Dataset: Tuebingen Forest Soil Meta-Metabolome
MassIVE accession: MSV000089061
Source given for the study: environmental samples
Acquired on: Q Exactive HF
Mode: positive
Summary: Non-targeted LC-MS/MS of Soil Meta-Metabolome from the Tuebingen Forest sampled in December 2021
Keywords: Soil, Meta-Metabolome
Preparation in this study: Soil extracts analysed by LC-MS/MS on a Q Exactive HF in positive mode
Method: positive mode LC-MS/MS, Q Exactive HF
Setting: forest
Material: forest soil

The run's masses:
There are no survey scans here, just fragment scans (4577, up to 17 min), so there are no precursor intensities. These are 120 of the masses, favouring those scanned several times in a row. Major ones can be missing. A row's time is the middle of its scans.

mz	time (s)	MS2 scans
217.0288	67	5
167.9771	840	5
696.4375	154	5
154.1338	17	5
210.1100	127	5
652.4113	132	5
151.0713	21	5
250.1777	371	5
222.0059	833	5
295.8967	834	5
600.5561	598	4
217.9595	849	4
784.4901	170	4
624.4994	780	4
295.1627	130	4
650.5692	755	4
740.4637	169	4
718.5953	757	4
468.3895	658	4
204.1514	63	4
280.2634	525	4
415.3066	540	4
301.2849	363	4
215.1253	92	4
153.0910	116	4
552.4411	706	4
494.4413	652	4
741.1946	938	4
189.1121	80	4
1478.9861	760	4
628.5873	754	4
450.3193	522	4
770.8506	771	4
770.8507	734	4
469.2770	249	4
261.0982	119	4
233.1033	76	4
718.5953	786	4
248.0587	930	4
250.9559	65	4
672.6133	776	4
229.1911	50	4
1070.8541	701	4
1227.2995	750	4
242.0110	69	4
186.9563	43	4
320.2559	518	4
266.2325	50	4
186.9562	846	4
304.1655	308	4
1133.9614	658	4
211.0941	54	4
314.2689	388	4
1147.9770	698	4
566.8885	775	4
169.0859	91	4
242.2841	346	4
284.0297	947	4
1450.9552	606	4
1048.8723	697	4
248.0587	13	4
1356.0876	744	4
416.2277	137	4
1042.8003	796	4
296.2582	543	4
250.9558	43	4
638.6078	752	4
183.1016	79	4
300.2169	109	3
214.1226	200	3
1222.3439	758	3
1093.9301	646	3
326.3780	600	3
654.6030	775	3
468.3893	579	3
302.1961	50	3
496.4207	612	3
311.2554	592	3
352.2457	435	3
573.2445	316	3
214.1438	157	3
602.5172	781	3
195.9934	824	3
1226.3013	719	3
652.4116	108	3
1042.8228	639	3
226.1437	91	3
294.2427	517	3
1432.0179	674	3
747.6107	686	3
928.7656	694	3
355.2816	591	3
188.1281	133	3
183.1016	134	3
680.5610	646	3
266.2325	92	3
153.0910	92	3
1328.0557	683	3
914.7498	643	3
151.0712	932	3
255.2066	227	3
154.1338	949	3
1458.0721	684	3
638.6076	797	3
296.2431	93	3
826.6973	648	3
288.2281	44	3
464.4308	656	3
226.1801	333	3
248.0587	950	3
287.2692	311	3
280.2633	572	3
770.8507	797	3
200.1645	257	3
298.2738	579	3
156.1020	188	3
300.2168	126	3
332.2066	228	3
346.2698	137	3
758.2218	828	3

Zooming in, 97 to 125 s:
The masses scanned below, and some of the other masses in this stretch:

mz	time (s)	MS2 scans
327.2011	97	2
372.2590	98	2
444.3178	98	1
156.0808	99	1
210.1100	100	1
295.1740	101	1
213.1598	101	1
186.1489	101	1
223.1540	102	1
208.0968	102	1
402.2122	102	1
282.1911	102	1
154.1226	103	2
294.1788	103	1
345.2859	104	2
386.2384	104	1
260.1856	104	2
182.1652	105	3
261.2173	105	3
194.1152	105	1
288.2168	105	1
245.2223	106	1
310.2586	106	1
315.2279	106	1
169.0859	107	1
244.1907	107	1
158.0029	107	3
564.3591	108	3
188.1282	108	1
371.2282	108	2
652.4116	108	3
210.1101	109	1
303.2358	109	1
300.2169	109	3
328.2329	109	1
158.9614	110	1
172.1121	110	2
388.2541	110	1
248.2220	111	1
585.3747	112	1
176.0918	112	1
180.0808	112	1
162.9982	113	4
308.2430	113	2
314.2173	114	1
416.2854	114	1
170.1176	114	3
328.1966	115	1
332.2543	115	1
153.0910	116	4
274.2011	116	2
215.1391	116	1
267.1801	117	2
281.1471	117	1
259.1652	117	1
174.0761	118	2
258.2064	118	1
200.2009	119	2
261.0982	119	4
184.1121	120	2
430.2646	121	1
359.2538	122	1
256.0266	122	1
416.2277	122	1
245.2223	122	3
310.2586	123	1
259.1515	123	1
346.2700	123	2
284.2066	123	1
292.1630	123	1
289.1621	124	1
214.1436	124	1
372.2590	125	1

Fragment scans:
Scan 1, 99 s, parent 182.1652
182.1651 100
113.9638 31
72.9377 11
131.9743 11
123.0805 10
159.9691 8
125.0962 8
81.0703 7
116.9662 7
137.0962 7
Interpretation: By mass alone: 125.0962 C8H13O+, 81.0703 C6H9+.

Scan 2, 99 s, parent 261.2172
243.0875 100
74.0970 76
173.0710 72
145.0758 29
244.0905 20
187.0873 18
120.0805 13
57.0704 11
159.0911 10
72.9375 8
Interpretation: Composition C13H29N2O3+; not identified further. This ion alone may not settle the call. Some main peaks are unassigned, so the spectrum may be mixed.

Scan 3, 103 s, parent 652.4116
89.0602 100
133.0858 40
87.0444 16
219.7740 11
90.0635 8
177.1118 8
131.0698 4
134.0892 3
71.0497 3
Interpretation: [M+NH4]+ of C28H58O15, probably HO-PEG14-OH, OCCOCCOCCOCCOCCOCCOCCOCCOCCOCCOCCOCCOCCOCCO. (p = 0.84). Likely class: Organooxygen compounds.
Structure candidates for C28H58O15 [M+NH4]+, most likely first:
  HO-PEG14-OH, OCCOCCOCCOCCOCCOCCOCCOCCOCCOCCOCCOCCOCCOCCO: 84%
  something else: 16%
Annotated peaks:
  87.0444 = C4H7O2+
  89.0602 = C4H9O2+
  131.0698 = C6H11O3+
  133.0858 = C6H13O3+
  177.1118 = C8H17O4+

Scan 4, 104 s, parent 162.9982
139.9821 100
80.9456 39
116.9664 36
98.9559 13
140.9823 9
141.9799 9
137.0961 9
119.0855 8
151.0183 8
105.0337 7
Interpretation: Likely inorganic or metal-containing ion. (p = 0.80)

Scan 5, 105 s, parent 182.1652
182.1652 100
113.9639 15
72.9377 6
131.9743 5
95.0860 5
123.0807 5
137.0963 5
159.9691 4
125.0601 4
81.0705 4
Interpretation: By mass alone: 95.0860 C7H11+, 81.0705 C6H9+.

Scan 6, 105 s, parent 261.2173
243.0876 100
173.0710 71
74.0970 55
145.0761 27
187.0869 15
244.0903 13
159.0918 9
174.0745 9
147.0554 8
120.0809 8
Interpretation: Composition C13H29N2O3+; not identified further. This ion alone may not settle the call. Some main peaks are unassigned, so the spectrum may be mixed.

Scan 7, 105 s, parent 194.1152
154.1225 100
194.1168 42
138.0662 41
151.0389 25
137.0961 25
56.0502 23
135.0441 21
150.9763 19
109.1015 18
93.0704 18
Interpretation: By mass alone: 138.0662 C6H8N3O+, 109.1015 C8H13+.

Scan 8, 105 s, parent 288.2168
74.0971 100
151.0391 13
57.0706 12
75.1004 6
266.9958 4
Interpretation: Composition C15H30NO4+; not identified further. (p = 1.00).
Annotated peaks:
  57.0706 = C4H9+

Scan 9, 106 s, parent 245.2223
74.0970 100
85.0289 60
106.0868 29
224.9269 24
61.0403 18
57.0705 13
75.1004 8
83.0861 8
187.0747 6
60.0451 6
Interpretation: Ranked ion formulas (unconfirmed): C13H29N2O2+, score 0.48. By mass alone: 106.0868 C4H12NO2+, 83.0861 C6H11+, 74.0970 C4H12N+, 57.0705 C4H9+.

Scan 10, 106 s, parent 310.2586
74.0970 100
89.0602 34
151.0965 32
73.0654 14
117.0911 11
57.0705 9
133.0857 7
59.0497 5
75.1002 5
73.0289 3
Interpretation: By mass alone: 89.0602 C4H9O2+, 74.0970 C4H12N+, 73.0654 C4H9O+, 59.0497 C3H7O+, 57.0705 C4H9+.

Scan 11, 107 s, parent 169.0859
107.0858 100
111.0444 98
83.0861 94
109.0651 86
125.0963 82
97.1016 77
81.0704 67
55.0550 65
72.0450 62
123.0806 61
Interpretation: C9H13O3+; most likely C9H12O3 as [M+H]+. No structure assigned. (p = 0.71).
Annotated peaks:
  55.0550 = C4H7+
  81.0704 = C6H9+ loss of C3H4O3
  83.0861 = C6H11+ loss of C3H2O3
  97.1016 = C7H13+ loss of C2O3
  107.0858 = C8H11+ loss of CH2O3
  109.0651 = C7H9O+ loss of C2H4O2
  111.0444 = C6H7O2+ loss of C3H6O
  123.0806 = C8H11O+ loss of CH2O2
  125.0963 = C8H13O+ loss of CO2

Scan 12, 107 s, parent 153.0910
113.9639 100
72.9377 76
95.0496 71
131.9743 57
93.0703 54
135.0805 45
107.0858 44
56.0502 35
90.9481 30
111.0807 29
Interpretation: C9H13O2+; most likely C9H12O2 as [M+H]+. No structure assigned. (p = 0.80).
Annotated peaks:
  93.0703 = C7H9+ loss of C2H4O2
  95.0496 = C6H7O+ loss of C3H6O
  107.0858 = C8H11+ loss of CH2O2
  111.0807 = C7H11O+ loss of C2H2O
  135.0805 = C9H11O+ loss of H2O

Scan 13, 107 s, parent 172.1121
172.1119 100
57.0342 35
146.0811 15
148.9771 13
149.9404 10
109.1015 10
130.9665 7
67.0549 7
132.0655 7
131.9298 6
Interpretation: Tentative composition C12H14N+. This spectrum alone may not be enough to confirm it.

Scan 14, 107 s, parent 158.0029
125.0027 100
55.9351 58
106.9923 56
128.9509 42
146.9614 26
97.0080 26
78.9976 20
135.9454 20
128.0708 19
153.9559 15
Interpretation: Unassigned.

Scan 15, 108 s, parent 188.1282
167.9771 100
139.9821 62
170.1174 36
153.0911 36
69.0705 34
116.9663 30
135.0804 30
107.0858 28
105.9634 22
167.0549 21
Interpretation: Composition C9H18NO3+; not identified further.

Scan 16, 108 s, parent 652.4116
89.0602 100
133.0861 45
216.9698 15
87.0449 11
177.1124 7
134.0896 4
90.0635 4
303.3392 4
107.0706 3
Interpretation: [M+NH4]+ of C28H58O15, probably HO-PEG14-OH, OCCOCCOCCOCCOCCOCCOCCOCCOCCOCCOCCOCCOCCOCCO. (p = 0.85). Likely class: Organooxygen compounds.
Structure candidates for C28H58O15 [M+NH4]+, most likely first:
  HO-PEG14-OH, OCCOCCOCCOCCOCCOCCOCCOCCOCCOCCOCCOCCOCCOCCO: 85%
  something else: 15%
Annotated peaks:
  87.0449 = C4H7O2+
  89.0602 = C4H9O2+
  133.0861 = C6H13O3+
  177.1124 = C8H17O4+

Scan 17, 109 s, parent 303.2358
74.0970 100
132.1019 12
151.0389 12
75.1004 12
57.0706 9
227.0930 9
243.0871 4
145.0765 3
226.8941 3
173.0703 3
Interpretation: Composition C16H32NO4+; not identified further. The selected precursor is its M+1 isotope peak. (p = 0.95)

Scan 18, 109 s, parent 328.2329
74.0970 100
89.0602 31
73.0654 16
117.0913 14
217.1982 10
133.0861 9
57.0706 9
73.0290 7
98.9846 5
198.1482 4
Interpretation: Composition C14H34NO7+; not identified further. (p = 0.99).
Annotated peaks:
  57.0706 = C4H9+
  73.0290 = C3H5O2+
  73.0654 = C4H9O+
  89.0602 = C4H9O2+
  117.0913 = C6H13O2+
  133.0861 = C6H13O3+

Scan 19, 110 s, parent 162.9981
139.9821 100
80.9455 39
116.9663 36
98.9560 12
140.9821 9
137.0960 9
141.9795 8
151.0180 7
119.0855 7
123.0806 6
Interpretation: Likely inorganic or metal-containing ion. (p = 0.80)

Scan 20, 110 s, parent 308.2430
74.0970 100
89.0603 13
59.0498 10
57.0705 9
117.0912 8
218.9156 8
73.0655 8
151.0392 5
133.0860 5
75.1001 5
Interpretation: Tentative composition C15H34NO5+. (p = 0.60).
Annotated peaks:
  57.0705 = C4H9+
  59.0498 = C3H7O+
  73.0655 = C4H9O+
  74.0970 = C4H12N+
  89.0603 = C4H9O2+
  117.0912 = C6H13O2+
  133.0860 = C6H13O3+

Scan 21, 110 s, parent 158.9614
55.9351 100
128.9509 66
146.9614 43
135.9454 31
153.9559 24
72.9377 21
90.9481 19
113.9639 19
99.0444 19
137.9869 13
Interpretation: Likely salt cluster ion. (p = 0.80)

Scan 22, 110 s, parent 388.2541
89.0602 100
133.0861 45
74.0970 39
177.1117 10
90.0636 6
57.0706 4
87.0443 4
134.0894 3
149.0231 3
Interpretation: Composition C16H38NO9+; not identified further. (p = 1.00).
Annotated peaks:
  57.0706 = C4H9+
  89.0602 = C4H9O2+
  133.0861 = C6H13O3+

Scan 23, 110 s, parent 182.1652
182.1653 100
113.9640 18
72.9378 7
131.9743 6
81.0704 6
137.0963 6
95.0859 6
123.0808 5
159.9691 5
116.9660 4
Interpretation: By mass alone: 95.0859 C7H11+, 81.0704 C6H9+.

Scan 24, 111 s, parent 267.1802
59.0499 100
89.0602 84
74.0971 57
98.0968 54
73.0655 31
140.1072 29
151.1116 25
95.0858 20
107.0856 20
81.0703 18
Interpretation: C12H27O6+; most likely C12H26O6 as [M+H]+. No structure assigned. (p = 0.77).
Annotated peaks:
  59.0499 = C3H7O+
  73.0655 = C4H9O+
  81.0703 = C6H9+
  89.0602 = C4H9O2+
  95.0858 = C7H11+
  107.0856 = C8H11+
  151.1116 = C10H15O+

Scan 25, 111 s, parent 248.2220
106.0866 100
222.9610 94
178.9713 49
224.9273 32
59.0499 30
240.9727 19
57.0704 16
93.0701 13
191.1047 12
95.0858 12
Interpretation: By mass alone: 106.0866 C4H12NO2+, 57.0704 C4H9+.

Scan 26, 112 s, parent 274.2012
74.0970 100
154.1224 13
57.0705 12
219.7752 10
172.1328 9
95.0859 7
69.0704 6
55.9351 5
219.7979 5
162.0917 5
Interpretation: C14H28NO4+; most likely C14H27NO4 as [M+H]+. No structure assigned. (p = 0.81).
Annotated peaks:
  57.0705 = C4H9+
  69.0704 = C5H9+
  74.0970 = C4H12N+
  95.0859 = C7H11+
  154.1224 = C9H16NO+
  172.1328 = C9H18NO2+

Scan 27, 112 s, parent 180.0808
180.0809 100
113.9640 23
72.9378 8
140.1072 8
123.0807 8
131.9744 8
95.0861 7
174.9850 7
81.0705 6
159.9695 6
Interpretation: Unassigned.

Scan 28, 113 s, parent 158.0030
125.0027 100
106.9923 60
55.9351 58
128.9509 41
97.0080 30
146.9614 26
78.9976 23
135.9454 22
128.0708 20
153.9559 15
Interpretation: Not annotated.

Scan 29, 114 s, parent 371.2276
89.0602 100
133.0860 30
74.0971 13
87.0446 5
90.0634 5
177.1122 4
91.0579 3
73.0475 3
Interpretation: [M+H]+ of C16H34O9, probably Octaethylene glycol, OCCOCCOCCOCCOCCOCCOCCOCCO. (p = 0.76).
Structure candidates for C16H34O9 [M+H]+, most likely first:
  Octaethylene glycol, OCCOCCOCCOCCOCCOCCOCCOCCO: 76%
  something else: 24%
Annotated peaks:
  87.0446 = C4H7O2+
  89.0602 = C4H9O2+
  133.0860 = C6H13O3+

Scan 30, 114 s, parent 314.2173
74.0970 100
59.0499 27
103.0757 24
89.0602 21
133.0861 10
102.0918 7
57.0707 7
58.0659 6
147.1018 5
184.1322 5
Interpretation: Composition C13H32NO7+; not identified further. (p = 1.00).
Annotated peaks:
  57.0707 = C4H9+
  59.0499 = C3H7O+
  89.0602 = C4H9O2+
  103.0757 = C5H11O2+
  133.0861 = C6H13O3+
  147.1018 = C7H15O3+

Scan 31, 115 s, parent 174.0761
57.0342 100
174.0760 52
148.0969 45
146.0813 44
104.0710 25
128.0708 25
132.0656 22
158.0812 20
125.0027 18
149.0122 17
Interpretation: Composition C7H12NO4+; not identified further. (p = 0.98).
Annotated peaks:
  57.0342 = C3H5O+
  104.0710 = C4H10NO2+ loss of C3H2O2
  128.0708 = C6H10NO2+ loss of CH2O2
  132.0656 = C5H10NO3+ loss of C2H2O
  146.0813 = C6H12NO3+ loss of CO
  174.0760 = C7H12NO4+ precursor

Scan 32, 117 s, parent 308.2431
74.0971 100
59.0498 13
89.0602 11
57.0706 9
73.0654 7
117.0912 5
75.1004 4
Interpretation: Tentative composition C15H34NO5+. (p = 0.60).
Annotated peaks:
  57.0706 = C4H9+
  59.0498 = C3H7O+
  73.0654 = C4H9O+
  74.0971 = C4H12N+
  89.0602 = C4H9O2+
  117.0912 = C6H13O2+

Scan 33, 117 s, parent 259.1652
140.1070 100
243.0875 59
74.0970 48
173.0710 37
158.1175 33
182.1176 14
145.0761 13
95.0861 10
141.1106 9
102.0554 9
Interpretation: C12H23N2O4+; most likely C12H22N2O4 as [M+H]+. No structure assigned. (p = 0.85).
Structure candidates for C12H22N2O4 [M+H]+, most likely first:
  Lorbamate, CCCC(C)(COC(N)=O)COC(=O)NC1CC1: 23%
  something else: 77%
Annotated peaks:
  74.0970 = C4H12N+
  95.0861 = C7H11+
  102.0554 = C4H8NO2+
  140.1070 = C8H14NO+
  145.0761 = C9H9N2+
  158.1175 = C8H16NO2+
  182.1176 = C10H16NO2+ loss of C2H7NO2

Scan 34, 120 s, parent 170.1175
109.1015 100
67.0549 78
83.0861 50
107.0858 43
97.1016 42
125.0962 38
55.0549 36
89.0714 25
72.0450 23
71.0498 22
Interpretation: This mass peaks at the same time as that of scan 12, and the two masses fit one molecule, C9H12O2, as [M+H]+ there and [M+NH4]+ here. So this ion is probably C9H16NO2+.
Annotated peaks:
  55.0549 = C4H7+
  67.0549 = C5H7+
  71.0498 = C4H7O+ loss of C5H9NO
  72.0450 = C3H6NO+ loss of C6H10O
  83.0861 = C6H11+ loss of C3H5NO2
  97.1016 = C7H13+ loss of C2H3NO2
  107.0858 = C8H11+ loss of CH5NO2
  109.1015 = C8H13+ loss of CH3NO2
  125.0962 = C8H13O+ loss of CH3NO

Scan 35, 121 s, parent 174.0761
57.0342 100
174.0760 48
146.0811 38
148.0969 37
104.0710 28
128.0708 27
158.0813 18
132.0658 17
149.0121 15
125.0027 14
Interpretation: Composition C7H12NO4+; not identified further. (p = 0.98).
Annotated peaks:
  57.0342 = C3H5O+
  104.0710 = C4H10NO2+ loss of C3H2O2
  128.0708 = C6H10NO2+ loss of CH2O2
  132.0658 = C5H10NO3+ loss of C2H2O
  146.0811 = C6H12NO3+ loss of CO
  174.0760 = C7H12NO4+ precursor

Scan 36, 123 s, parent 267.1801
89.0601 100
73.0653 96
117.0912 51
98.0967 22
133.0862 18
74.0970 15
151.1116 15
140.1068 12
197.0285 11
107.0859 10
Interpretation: C12H27O6+; most likely C12H26O6 as [M+H]+. No structure assigned. (p = 0.99).
Structure candidates for C12H26O6 [M+H]+, most likely first:
  3,6,9,12,15-Pentaoxaheptadecan-1-ol, CCOCCOCCOCCOCCOCCO: 26%
  something else: 74%
Annotated peaks:
  73.0653 = C4H9O+
  89.0601 = C4H9O2+
  107.0859 = C8H11+
  117.0912 = C6H13O2+
  133.0862 = C6H13O3+
  151.1116 = C10H15O+

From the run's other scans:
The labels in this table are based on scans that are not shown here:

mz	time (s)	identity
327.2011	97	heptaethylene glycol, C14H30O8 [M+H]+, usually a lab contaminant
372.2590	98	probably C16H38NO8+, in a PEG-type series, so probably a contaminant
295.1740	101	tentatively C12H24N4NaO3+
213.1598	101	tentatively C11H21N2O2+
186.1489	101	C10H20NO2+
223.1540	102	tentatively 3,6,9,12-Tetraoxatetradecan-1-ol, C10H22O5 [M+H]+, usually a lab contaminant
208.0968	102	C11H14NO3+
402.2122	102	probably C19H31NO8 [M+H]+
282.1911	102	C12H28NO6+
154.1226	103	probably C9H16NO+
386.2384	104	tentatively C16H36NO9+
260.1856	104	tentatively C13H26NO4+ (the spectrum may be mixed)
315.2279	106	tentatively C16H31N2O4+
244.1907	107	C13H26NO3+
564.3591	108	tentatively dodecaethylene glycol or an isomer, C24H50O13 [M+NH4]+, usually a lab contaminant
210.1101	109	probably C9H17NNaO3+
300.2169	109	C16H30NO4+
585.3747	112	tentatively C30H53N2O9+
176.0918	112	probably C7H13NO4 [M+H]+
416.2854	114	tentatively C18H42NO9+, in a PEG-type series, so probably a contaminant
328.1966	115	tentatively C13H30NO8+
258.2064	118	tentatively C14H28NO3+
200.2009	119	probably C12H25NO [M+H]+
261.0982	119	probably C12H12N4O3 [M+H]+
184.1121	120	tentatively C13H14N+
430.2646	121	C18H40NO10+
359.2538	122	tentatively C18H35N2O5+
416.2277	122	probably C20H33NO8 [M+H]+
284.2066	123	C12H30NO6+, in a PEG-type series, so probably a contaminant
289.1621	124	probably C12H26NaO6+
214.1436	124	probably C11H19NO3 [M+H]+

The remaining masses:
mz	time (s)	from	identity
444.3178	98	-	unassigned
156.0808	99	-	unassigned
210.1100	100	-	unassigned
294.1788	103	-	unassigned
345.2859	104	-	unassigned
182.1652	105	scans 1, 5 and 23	unassigned
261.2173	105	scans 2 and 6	probably C13H29N2O3+ (the spectrum may be mixed)
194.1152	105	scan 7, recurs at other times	unassigned (perhaps background, or a peak's tail)
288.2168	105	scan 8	C15H30NO4+
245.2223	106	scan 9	unassigned
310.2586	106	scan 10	unassigned
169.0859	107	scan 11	probably C9H12O3 [M+H]+
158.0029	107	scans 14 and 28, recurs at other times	unassigned (perhaps background, or a peak's tail)
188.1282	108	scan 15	probably C9H18NO3+
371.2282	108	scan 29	likely Octaethylene glycol, C16H34O9 [M+H]+, usually a lab contaminant
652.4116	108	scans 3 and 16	likely HO-PEG14-OH, C28H58O15 [M+NH4]+, usually a lab contaminant
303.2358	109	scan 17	perhaps an isotope peak of C16H32NO4+
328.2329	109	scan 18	C14H34NO7+, in a PEG-type series, so probably a contaminant
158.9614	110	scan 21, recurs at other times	probably a salt cluster ion (perhaps background, or a peak's tail)
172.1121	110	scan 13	tentatively C12H14N+
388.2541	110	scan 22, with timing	probably [M+NH4]+ of the molecule that gives 371.2282 (likely Octaethylene glycol), usually a lab contaminant
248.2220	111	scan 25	unassigned
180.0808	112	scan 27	unassigned
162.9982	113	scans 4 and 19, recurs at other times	probably an inorganic or metal-containing ion (perhaps background, or a peak's tail)
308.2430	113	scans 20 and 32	tentatively C15H34NO5+
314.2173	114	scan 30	C13H32NO7+
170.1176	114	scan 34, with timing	probably [M+NH4]+ of the molecule that gives 153.0910 (C9H12O2)
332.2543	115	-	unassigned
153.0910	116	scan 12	probably C9H12O2 [M+H]+
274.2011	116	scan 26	probably C14H27NO4 [M+H]+
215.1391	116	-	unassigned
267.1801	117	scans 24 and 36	probably C12H26O6 [M+H]+
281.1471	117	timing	probably [M+Na]+ of the molecule that gives 259.1652 (C12H22N2O4)
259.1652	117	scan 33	probably C12H22N2O4 [M+H]+
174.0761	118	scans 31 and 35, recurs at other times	C7H12NO4+ (perhaps background, or a peak's tail)
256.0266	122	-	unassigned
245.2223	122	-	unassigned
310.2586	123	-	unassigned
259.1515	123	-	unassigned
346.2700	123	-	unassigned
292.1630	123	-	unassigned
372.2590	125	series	likely an ethoxylated polymer, in a series 44.026 Da apart in neutral mass

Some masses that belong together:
- At 108 s, 2 masses probably come from one molecule, likely Octaethylene glycol (C16H34O9), usually a lab contaminant: 371.2282 [M+H]+ and 388.2541 [M+NH4]+.
- At 116 s, 2 masses probably come from one molecule, C9H12O2: 153.0910 [M+H]+ and 170.1176 [M+NH4]+.
- At 117 s, 2 masses probably come from one molecule, C12H22N2O4: 259.1652 [M+H]+ and 281.1471 [M+Na]+.